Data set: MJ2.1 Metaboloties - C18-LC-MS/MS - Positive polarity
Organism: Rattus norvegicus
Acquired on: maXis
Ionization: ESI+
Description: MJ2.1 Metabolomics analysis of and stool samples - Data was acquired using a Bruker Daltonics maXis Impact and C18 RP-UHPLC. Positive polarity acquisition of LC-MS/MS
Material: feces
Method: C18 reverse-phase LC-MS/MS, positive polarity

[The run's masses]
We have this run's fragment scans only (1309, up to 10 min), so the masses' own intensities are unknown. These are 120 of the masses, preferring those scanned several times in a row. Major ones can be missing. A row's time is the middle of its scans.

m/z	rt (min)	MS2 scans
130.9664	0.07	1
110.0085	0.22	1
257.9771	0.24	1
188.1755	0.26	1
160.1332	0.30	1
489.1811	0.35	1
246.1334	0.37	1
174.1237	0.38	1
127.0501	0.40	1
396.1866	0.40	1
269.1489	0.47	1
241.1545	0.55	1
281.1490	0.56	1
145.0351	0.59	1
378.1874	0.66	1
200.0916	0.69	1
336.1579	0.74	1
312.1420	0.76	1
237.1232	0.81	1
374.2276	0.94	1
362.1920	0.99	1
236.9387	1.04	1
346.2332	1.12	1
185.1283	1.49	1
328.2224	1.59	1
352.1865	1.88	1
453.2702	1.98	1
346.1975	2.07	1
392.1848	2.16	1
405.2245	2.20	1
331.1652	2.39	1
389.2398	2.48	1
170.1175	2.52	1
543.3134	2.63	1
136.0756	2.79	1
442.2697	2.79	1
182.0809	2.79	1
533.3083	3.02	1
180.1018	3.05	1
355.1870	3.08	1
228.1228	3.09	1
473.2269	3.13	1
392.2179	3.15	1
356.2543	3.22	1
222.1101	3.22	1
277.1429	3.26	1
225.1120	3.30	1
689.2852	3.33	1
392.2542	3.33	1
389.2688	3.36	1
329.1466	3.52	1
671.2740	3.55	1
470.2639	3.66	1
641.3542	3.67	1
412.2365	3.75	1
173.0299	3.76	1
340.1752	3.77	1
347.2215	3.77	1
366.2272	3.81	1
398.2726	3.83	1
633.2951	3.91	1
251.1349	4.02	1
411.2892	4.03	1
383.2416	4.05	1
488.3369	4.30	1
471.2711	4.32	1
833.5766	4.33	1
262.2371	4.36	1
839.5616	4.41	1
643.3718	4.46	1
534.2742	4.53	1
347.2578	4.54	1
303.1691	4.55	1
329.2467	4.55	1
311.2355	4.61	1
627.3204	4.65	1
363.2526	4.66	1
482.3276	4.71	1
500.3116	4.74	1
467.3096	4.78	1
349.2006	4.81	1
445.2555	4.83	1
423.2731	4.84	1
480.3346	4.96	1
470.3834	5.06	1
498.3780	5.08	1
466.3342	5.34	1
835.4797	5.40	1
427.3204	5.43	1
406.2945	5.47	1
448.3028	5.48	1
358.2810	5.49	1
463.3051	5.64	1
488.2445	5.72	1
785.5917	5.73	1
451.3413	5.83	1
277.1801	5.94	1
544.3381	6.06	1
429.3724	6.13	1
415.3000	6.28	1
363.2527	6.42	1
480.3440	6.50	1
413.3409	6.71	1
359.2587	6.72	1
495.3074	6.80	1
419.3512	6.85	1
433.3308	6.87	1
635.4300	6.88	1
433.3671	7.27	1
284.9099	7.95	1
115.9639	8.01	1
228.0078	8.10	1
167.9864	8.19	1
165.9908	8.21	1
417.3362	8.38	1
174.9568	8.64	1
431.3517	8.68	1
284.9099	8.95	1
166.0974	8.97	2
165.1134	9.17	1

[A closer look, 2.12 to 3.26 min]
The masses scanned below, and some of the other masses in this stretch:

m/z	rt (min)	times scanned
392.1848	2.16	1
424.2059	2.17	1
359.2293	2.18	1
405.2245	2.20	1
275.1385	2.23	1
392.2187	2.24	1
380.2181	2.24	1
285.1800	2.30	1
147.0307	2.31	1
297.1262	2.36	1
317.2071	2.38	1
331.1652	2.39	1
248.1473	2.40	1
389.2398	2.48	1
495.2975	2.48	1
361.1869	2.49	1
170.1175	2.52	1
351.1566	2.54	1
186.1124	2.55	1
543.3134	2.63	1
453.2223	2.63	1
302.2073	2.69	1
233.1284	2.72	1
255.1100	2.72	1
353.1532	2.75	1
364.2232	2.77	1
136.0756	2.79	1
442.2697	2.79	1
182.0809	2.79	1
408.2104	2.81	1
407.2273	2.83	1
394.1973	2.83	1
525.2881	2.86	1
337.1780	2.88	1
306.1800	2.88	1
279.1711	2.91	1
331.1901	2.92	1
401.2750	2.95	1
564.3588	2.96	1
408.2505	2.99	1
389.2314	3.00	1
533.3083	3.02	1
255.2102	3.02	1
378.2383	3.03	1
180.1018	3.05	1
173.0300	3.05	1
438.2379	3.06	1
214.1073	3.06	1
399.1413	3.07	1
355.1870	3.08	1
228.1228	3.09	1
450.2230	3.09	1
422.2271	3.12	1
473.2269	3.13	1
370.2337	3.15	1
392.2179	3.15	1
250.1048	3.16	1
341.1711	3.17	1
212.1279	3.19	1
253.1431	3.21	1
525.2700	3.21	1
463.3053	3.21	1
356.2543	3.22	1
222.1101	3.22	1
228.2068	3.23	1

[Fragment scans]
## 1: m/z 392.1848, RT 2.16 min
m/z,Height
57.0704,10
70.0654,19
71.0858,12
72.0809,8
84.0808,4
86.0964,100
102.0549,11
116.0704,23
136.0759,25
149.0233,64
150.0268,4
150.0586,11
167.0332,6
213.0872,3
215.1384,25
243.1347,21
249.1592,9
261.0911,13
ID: Best ion formula, uncertain: C16H30N3O6S+. (p = 0.78).
Peak assignments:
- m/z 57.0704 C4H9+
- m/z 70.0654 C4H8N+
- m/z 71.0858 C5H11+
- m/z 72.0809 C4H10N+
- m/z 84.0808 C5H10N+
- m/z 86.0964 C5H12N+
- m/z 102.0549 C4H8NO2+
- m/z 116.0704 C5H10NO2+
- m/z 136.0759 C8H10NO+
- m/z 149.0233 C8H5O3+
- m/z 150.0586 C5H12NO2S+
- m/z 167.0332 C8H7O4+
- m/z 215.1384 C10H19N2O3+
- m/z 243.1347 C11H19N2O4+
- m/z 249.1592 C14H21N2O2+
- m/z 261.0911 C10H17N2O4S+

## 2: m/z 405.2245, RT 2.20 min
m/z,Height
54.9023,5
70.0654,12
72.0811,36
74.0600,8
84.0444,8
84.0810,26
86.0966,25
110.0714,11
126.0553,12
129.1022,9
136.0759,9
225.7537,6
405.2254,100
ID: Small ions: 136.0759 C8H10NO+, 129.1022 C6H13N2O+, 126.0553 C6H8NO2+, 86.0966 C5H12N+, 84.0810 C5H10N+, 84.0444 C4H6NO+, 74.0600 C3H8NO+, 72.0811 C4H10N+, 70.0654 C4H8N+. Tentative formulas, best first: C19H29N6O4+ 0.15.

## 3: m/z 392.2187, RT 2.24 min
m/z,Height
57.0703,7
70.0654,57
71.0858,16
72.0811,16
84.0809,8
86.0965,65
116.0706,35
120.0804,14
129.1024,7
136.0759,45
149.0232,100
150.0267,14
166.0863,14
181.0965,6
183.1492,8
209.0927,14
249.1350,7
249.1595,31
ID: Tentatively Leu-Tyr-Pro, CC(C)CC(N)C(=O)NC(Cc1ccc(O)cc1)C(=O)N1CCCC1C(=O)O or a related isomer (C20H29N3O5, [M+H]+). (p = 0.51). Class: Carboxylic acids and derivatives.
Peak assignments:
- m/z 57.0703 C4H9+
- m/z 70.0654 C4H8N+
- m/z 71.0858 C5H11+
- m/z 72.0811 C4H10N+
- m/z 84.0809 C5H10N+
- m/z 86.0965 C5H12N+
- m/z 116.0706 C5H10NO2+
- m/z 120.0804 C8H10N+
- m/z 129.1024 C6H13N2O+
- m/z 136.0759 C8H10NO+
- m/z 149.0232 C8H5O3+
- m/z 166.0863 C9H12NO2+
- m/z 181.0965 C9H13N2O2+
- m/z 183.1492 C10H19N2O+
- m/z 209.0927 C10H13N2O3+
- m/z 249.1595 C14H21N2O2+

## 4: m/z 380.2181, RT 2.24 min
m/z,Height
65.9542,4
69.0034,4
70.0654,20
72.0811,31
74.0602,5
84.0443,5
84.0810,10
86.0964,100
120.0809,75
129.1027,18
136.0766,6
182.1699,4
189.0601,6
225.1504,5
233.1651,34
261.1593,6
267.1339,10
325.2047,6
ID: Ion C19H30N3O5+, likely [M+H]+ of C19H29N3O5; structure open. (p = 0.96). Class: Polypeptides.
Peak assignments:
- m/z 70.0654 C4H8N+
- m/z 72.0811 C4H10N+
- m/z 74.0602 C3H8NO+
- m/z 84.0443 C4H6NO+
- m/z 84.0810 C5H10N+
- m/z 86.0964 C5H12N+
- m/z 120.0809 C8H10N+
- m/z 129.1027 C6H13N2O+
- m/z 136.0766 C8H10NO+
- m/z 233.1651 C14H21N2O+
- m/z 261.1593 C15H21N2O2+
- m/z 267.1339 C13H19N2O4+
Chance of each structure for C19H29N3O5 [M+H]+:
- Ile-Phe-Thr, CCC(C)C(N)C(=O)NC(Cc1ccccc1)C(=O)NC(C(=O)O)C(C)O (22%)
- Leu-Phe-Thr, CC(C)CC(N)C(=O)NC(Cc1ccccc1)C(=O)NC(C(=O)O)C(C)O (19%)
- not listed (59%)

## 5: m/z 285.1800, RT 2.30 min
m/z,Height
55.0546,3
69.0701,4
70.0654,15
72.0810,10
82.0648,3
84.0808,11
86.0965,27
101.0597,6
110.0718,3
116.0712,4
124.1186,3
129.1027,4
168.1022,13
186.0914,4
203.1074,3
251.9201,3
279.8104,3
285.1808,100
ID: Best ion formula, uncertain: C14H25N2O4+. (p = 0.70).
Peak assignments:
- m/z 55.0546 C4H7+
- m/z 69.0701 C5H9+
- m/z 70.0654 C4H8N+
- m/z 72.0810 C4H10N+
- m/z 82.0648 C5H8N+
- m/z 84.0808 C5H10N+
- m/z 86.0965 C5H12N+
- m/z 101.0597 C5H9O2+
- m/z 116.0712 C5H10NO2+
- m/z 129.1027 C6H13N2O+
- m/z 168.1022 C9H14NO2+
- m/z 186.0914 C12H12NO+
- m/z 203.1074 C13H15O2+
- m/z 285.1808 C14H25N2O4+ (precursor)

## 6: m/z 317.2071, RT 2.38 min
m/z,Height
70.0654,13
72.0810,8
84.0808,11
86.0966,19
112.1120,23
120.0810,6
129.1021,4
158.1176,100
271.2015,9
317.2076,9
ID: Ion C15H29N2O5+, likely [M+H]+ of C15H28N2O5; structure open. (p = 0.99). Class: Carboxylic acids and derivatives.
Peak assignments:
- m/z 70.0654 C4H8N+
- m/z 72.0810 C4H10N+
- m/z 84.0808 C5H10N+
- m/z 86.0966 C5H12N+
- m/z 112.1120 C7H14N+
- m/z 120.0810 C8H10N+
- m/z 158.1176 C8H16NO2+
- m/z 271.2015 C14H27N2O3+ loss of CH2O2
- m/z 317.2076 C15H29N2O5+ (precursor)

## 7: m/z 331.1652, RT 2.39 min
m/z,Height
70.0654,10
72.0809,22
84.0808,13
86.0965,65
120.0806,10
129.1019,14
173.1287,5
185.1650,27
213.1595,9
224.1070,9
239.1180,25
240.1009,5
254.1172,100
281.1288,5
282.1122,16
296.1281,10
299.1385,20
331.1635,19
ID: Precursor loses CH4O to 299.1385, H2O + NH3 to 296.1281. Tentative formulas, best first: C18H23N2O4+ 0.82. The first would be C18H22N2O4 as [M+H]+. Under C18H23N2O4+: peaks explained: 299.1385 C17H19N2O3+, 296.1281 C18H18NO3+, 282.1122 C17H16NO3+, 281.1288 C17H17N2O2+, 254.1172 C16H16NO2+, 240.1009 C15H14NO2+, 239.1180 C15H15N2O+, 224.1070 C15H14NO+, 173.1287 C8H17N2O2+, 129.1019 C6H13N2O+, 120.0806 C8H10N+, 86.0965 C5H12N+, 84.0808 C5H10N+, 72.0809 C4H10N+, 70.0654 C4H8N+.

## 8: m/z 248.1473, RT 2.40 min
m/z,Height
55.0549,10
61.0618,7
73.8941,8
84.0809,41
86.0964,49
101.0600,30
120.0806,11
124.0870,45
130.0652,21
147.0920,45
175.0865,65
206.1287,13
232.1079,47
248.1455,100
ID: Best ion formula, uncertain: C14H19N2O2+. What was isolated is the M+1 isotope of that ion. (p = 0.75)

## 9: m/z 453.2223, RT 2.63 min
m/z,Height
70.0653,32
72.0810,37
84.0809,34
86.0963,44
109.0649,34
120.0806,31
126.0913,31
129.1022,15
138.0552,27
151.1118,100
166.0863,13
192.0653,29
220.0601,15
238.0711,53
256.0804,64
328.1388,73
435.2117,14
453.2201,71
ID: Precursor loses H2O to 435.2117. Tentative formulas, best first: C22H33N2O8+ 0.74. The first would be C22H32N2O8 as [M+H]+. Under C22H33N2O8+: peaks explained: 435.2117 C22H31N2O7+, 328.1388 C15H22NO7+, 256.0804 C11H14NO6+, 238.0711 C11H12NO5+, 220.0601 C11H10NO4+, 192.0653 C10H10NO3+, 166.0863 C9H12NO2+, 151.1118 C10H15O+, 138.0552 C7H8NO2+, 129.1022 C6H13N2O+, 126.0913 C7H12NO+, 120.0806 C8H10N+, 109.0649 C7H9O+, 86.0963 C5H12N+, 84.0809 C5H10N+, 72.0810 C4H10N+, 70.0653 C4H8N+.

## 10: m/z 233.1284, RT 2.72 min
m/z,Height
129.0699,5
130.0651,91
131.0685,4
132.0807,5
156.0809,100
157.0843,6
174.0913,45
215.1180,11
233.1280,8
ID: [M+H]+ of C13H16N2O2; best candidate, uncertain: N-acetyl-l-tryptophanol, CC(=O)NC(CO)Cc1c[nH]c2ccccc12. (p = 0.62). Class: Indoles and derivatives.
Peak assignments:
- m/z 129.0699 C10H9+
- m/z 130.0651 C9H8N+
- m/z 132.0807 C9H10N+
- m/z 156.0809 C11H10N+ loss of C2H7NO2
- m/z 174.0913 C11H12NO+ loss of C2H5NO
- m/z 215.1180 C13H15N2O+ loss of H2O
- m/z 233.1280 C13H17N2O2+ (precursor)
Chance of each structure for C13H16N2O2 [M+H]+:
- N-acetyl-l-tryptophanol, CC(=O)NC(CO)Cc1c[nH]c2ccccc12 (62%)
- not listed (38%)

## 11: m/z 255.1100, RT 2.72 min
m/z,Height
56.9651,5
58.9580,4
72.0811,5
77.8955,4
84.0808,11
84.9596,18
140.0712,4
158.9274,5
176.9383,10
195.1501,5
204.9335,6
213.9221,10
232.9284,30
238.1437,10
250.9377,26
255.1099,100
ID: Comes out with scan 10, and together they fit one molecule, C13H16N2O2, as [M+H]+ there and [M+Na]+ here. That would make the ion C13H16N2NaO2+.

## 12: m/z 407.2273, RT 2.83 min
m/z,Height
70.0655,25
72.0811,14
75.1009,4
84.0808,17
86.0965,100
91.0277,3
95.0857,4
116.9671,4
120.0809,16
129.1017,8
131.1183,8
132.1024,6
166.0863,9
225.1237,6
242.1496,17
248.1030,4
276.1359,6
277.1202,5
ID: Tentatively Leu-Gln-Phe, CC(C)CC(N)C(=O)NC(CCC(N)=O)C(=O)NC(Cc1ccccc1)C(=O)O or a related isomer (C20H30N4O5, [M+H]+). (p = 0.52). Class: Polypeptides.
Peak assignments:
- m/z 70.0655 C4H8N+
- m/z 72.0811 C4H10N+
- m/z 84.0808 C5H10N+
- m/z 86.0965 C5H12N+
- m/z 120.0809 C8H10N+
- m/z 129.1017 C6H13N2O+
- m/z 131.1183 C6H15N2O+
- m/z 132.1024 C6H14NO2+
- m/z 166.0863 C9H12NO2+
- m/z 225.1237 C11H17N2O3+
- m/z 242.1496 C11H20N3O3+

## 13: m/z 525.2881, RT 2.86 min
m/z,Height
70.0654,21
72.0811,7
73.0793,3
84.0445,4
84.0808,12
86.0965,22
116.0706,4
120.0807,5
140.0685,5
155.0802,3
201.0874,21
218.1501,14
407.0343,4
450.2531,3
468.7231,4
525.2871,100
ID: Small ions: 120.0807 C8H10N+, 116.0706 C5H10NO2+, 86.0965 C5H12N+, 84.0808 C5H10N+, 84.0445 C4H6NO+, 72.0811 C4H10N+, 70.0654 C4H8N+.

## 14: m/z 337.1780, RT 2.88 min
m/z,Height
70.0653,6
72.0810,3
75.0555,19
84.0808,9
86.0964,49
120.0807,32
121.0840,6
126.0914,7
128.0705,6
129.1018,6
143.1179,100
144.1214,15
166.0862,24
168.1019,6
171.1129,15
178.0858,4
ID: Small ions: 171.1129 C8H15N2O2+, 143.1179 C7H15N2O+, 128.0705 C6H10NO2+, 126.0914 C7H12NO+, 120.0807 C8H10N+, 86.0964 C5H12N+, 84.0808 C5H10N+, 75.0555 C2H7N2O+, 70.0653 C4H8N+. Tentative formulas, best first: C14H29N2O5S+ 0.20.

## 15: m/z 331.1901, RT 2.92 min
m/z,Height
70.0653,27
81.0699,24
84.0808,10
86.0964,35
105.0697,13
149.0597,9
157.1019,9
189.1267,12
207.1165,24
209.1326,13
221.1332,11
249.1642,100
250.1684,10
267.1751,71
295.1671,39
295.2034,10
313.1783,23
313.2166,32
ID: Precursor loses CH2O2 + H2O to 267.1751. Small ions: 157.1019 C12H13+, 105.0697 C8H9+, 86.0964 C5H12N+, 84.0808 C5H10N+, 81.0699 C6H9+, 70.0653 C4H8N+.

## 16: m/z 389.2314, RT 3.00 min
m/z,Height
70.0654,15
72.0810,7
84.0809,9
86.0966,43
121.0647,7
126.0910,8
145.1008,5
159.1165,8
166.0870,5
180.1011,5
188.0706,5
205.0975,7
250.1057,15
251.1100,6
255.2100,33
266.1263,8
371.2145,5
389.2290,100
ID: Small ions: 166.0870 C9H12NO2+, 159.1165 C12H15+, 145.1008 C11H13+, 86.0966 C5H12N+, 84.0809 C5H10N+, 72.0810 C4H10N+, 70.0654 C4H8N+.

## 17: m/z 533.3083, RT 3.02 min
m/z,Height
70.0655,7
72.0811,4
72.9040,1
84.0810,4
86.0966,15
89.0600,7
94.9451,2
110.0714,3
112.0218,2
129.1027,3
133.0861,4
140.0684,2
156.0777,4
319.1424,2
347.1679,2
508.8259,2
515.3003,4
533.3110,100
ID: Precursor loses H2O to 515.3003. Small ions: 133.0861 C6H13O3+, 129.1027 C6H13N2O+, 89.0600 C4H9O2+, 86.0966 C5H12N+, 84.0810 C5H10N+, 72.0811 C4H10N+, 70.0655 C4H8N+.

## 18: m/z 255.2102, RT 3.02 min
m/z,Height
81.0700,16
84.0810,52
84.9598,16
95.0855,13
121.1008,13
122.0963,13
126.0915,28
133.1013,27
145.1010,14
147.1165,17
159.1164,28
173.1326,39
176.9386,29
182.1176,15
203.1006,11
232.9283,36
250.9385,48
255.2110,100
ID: Small ions: 173.1326 C13H17+, 159.1164 C12H15+, 147.1165 C11H15+, 145.1010 C11H13+, 133.1013 C10H13+, 121.1008 C9H13+, 95.0855 C7H11+, 81.0700 C6H9+.

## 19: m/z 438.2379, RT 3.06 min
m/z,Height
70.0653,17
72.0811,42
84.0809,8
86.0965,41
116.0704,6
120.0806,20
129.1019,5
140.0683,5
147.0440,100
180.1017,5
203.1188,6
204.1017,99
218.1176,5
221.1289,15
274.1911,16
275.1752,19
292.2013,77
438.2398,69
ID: [M+H]+ of C25H31N3O4; best candidate, uncertain: Dicoumaroyl Spermidine, O=C(C=Cc1ccc(O)cc1)NCCCCNCCCNC(=O)C=Cc1ccc(O)cc1. (p = 0.51).
Peak assignments:
- m/z 70.0653 C4H8N+
- m/z 72.0811 C4H10N+
- m/z 84.0809 C5H10N+
- m/z 86.0965 C5H12N+
- m/z 116.0704 C5H10NO2+
- m/z 120.0806 C8H10N+
- m/z 129.1019 C6H13N2O+
- m/z 147.0440 C9H7O2+
- m/z 180.1017 C10H14NO2+
- m/z 203.1188 C12H15N2O+
- m/z 204.1017 C12H14NO2+
- m/z 218.1176 C13H16NO2+
- m/z 221.1289 C12H17N2O2+
- m/z 274.1911 C16H24N3O+
- m/z 275.1752 C16H23N2O2+
- m/z 292.2013 C16H26N3O2+
- m/z 438.2398 C25H32N3O4+ (precursor)
Chance of each structure for C25H31N3O4 [M+H]+:
- Dicoumaroyl Spermidine, O=C(C=Cc1ccc(O)cc1)NCCCCNCCCNC(=O)C=Cc1ccc(O)cc1 (51%)
- O=C1CC(c2ccc(O)cc2)NCCCN(C(=O)C=Cc2ccc(O)cc2)CCCCN1 (9%)
- O=C1CC(c2ccc(O)cc2)NCCCCN(C(=O)C=Cc2ccc(O)cc2)CCCN1 (in silico) (3%)
- not listed (37%)

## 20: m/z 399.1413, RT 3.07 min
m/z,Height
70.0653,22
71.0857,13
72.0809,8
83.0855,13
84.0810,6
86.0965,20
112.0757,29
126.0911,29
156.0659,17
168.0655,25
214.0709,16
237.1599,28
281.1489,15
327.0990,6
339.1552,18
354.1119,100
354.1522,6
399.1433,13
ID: Small ions: 168.0655 C8H10NO3+, 156.0659 C7H10NO3+, 112.0757 C6H10NO+, 86.0965 C5H12N+, 84.0810 C5H10N+, 83.0855 C6H11+, 72.0809 C4H10N+, 71.0857 C5H11+, 70.0653 C4H8N+.

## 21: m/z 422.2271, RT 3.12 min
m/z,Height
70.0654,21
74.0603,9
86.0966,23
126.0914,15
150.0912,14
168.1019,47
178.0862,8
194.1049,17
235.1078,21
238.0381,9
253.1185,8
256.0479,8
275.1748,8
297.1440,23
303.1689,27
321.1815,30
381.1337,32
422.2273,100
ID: Best ion formula, uncertain: C21H32N3O6+. This scan alone may not settle the call. (p = 0.74).
Peak assignments:
- m/z 70.0654 C4H8N+
- m/z 74.0603 C3H8NO+
- m/z 86.0966 C5H12N+
- m/z 126.0914 C7H12NO+
- m/z 150.0912 C9H12NO+
- m/z 168.1019 C9H14NO2+
- m/z 178.0862 C10H12NO2+
- m/z 194.1049 C10H14N2O2+•
- m/z 235.1078 C12H15N2O3+
- m/z 253.1185 C12H17N2O4+
- m/z 275.1748 C16H23N2O2+
- m/z 297.1440 C14H21N2O5+
- m/z 303.1689 C17H23N2O3+
- m/z 321.1815 C17H25N2O4+
- m/z 422.2273 C21H32N3O6+ (precursor)

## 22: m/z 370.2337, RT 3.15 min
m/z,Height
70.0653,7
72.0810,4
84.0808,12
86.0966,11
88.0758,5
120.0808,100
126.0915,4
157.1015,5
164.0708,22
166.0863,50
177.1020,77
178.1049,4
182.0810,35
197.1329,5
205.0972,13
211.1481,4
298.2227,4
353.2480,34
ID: Small ions: 157.1015 C12H13+, 120.0808 C8H10N+, 88.0758 C4H10NO+, 86.0966 C5H12N+, 84.0808 C5H10N+, 70.0653 C4H8N+. Tentative formulas, best first: C18H32N3O5+ 0.24.

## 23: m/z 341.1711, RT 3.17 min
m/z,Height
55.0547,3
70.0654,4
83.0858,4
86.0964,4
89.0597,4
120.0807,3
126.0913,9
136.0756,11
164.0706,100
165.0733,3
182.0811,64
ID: Tentative formulas, best first: C16H25N2O6+ 0.61. The first would be C16H24N2O6 as [M+H]+. Under C16H25N2O6+: fragment formulas: 182.0811 C9H12NO3+, 164.0706 C9H10NO2+, 136.0756 C8H10NO+, 126.0913 C7H12NO+, 89.0597 C4H9O2+, 86.0964 C5H12N+, 83.0858 C6H11+, 70.0654 C4H8N+.

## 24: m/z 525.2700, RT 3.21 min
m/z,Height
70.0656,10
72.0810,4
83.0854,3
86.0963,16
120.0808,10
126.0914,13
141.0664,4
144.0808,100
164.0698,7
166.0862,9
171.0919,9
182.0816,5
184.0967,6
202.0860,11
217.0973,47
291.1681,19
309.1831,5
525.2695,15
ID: Small ions: 171.0919 C11H11N2+, 144.0808 C10H10N+, 126.0914 C7H12NO+, 120.0808 C8H10N+, 86.0963 C5H12N+, 70.0656 C4H8N+. Tentative formulas, best first: C28H37N4O6+ 0.14.

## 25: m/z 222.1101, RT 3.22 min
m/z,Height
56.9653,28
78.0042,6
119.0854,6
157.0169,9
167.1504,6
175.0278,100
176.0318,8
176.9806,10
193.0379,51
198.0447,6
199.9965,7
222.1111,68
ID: The ion is C10H17NNaO3+. Another ion of the same compound would help confirm this. Some main peaks are unassigned, so the spectrum may be mixed.

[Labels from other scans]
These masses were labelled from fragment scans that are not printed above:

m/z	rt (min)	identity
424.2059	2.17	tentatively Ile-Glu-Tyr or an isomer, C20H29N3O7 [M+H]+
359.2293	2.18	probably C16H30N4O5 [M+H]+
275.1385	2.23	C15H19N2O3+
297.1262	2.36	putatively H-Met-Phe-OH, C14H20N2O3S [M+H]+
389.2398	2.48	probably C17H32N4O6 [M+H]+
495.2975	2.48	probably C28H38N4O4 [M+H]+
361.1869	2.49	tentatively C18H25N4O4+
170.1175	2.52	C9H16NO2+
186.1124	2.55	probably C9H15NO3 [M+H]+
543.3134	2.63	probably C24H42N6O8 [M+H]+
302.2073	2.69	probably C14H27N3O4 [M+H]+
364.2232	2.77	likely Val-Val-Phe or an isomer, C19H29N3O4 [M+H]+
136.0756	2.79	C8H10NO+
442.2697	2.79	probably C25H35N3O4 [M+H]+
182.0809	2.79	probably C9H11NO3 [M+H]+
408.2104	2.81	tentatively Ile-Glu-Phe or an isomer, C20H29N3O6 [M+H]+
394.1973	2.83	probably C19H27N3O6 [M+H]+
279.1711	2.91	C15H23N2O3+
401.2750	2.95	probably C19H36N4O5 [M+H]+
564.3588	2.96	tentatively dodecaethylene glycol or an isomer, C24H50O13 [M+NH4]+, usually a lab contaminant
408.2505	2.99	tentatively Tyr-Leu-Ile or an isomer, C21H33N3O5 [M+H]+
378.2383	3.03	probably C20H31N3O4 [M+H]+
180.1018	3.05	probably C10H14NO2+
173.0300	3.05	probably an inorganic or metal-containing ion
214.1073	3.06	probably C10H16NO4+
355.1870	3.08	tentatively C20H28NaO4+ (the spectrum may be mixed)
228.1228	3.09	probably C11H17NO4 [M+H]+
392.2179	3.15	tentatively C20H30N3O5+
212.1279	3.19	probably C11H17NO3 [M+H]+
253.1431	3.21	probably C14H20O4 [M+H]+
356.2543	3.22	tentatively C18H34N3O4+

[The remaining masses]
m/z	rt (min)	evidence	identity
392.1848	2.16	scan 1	tentatively C16H30N3O6S+
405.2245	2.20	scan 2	no label
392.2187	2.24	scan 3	tentatively Leu-Tyr-Pro or an isomer, C20H29N3O5 [M+H]+
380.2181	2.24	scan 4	probably C19H29N3O5 [M+H]+
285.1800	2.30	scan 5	tentatively C14H25N2O4+
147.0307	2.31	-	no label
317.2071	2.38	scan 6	probably C15H28N2O5 [M+H]+
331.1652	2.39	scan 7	no label
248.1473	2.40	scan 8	perhaps an isotope peak of C14H19N2O2+
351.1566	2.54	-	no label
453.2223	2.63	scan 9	no label
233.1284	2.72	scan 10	tentatively N-acetyl-l-tryptophanol, C13H16N2O2 [M+H]+
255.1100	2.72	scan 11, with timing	probably [M+Na]+ of the molecule that gives 233.1284 (tentatively N-acetyl-l-tryptophanol)
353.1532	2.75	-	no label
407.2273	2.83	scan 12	tentatively Leu-Gln-Phe or an isomer, C20H30N4O5 [M+H]+
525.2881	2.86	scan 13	no label
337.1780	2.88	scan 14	no label
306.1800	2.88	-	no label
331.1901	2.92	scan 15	no label
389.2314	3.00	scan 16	no label
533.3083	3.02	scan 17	no label
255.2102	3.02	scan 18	no label
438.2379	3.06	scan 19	tentatively Dicoumaroyl Spermidine, C25H31N3O4 [M+H]+
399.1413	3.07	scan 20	no label
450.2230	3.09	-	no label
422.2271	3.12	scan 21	tentatively C21H32N3O6+
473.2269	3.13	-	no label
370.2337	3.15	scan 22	no label
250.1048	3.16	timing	probably [M+Na]+ of the molecule that gives 228.1228 (C11H17NO4)
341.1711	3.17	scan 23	no label
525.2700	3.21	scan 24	no label
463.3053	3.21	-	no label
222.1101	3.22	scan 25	probably C10H17NNaO3+ (the spectrum may be mixed)
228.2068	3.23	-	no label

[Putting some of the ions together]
- At 2.72 min, 2 masses probably come from one molecule, tentatively N-acetyl-l-tryptophanol (C13H16N2O2): 233.1284 [M+H]+ and 255.1100 [M+Na]+.
- At 3.09 min, 2 masses probably come from one molecule, C11H17NO4: 228.1228 [M+H]+ and 250.1048 [M+Na]+.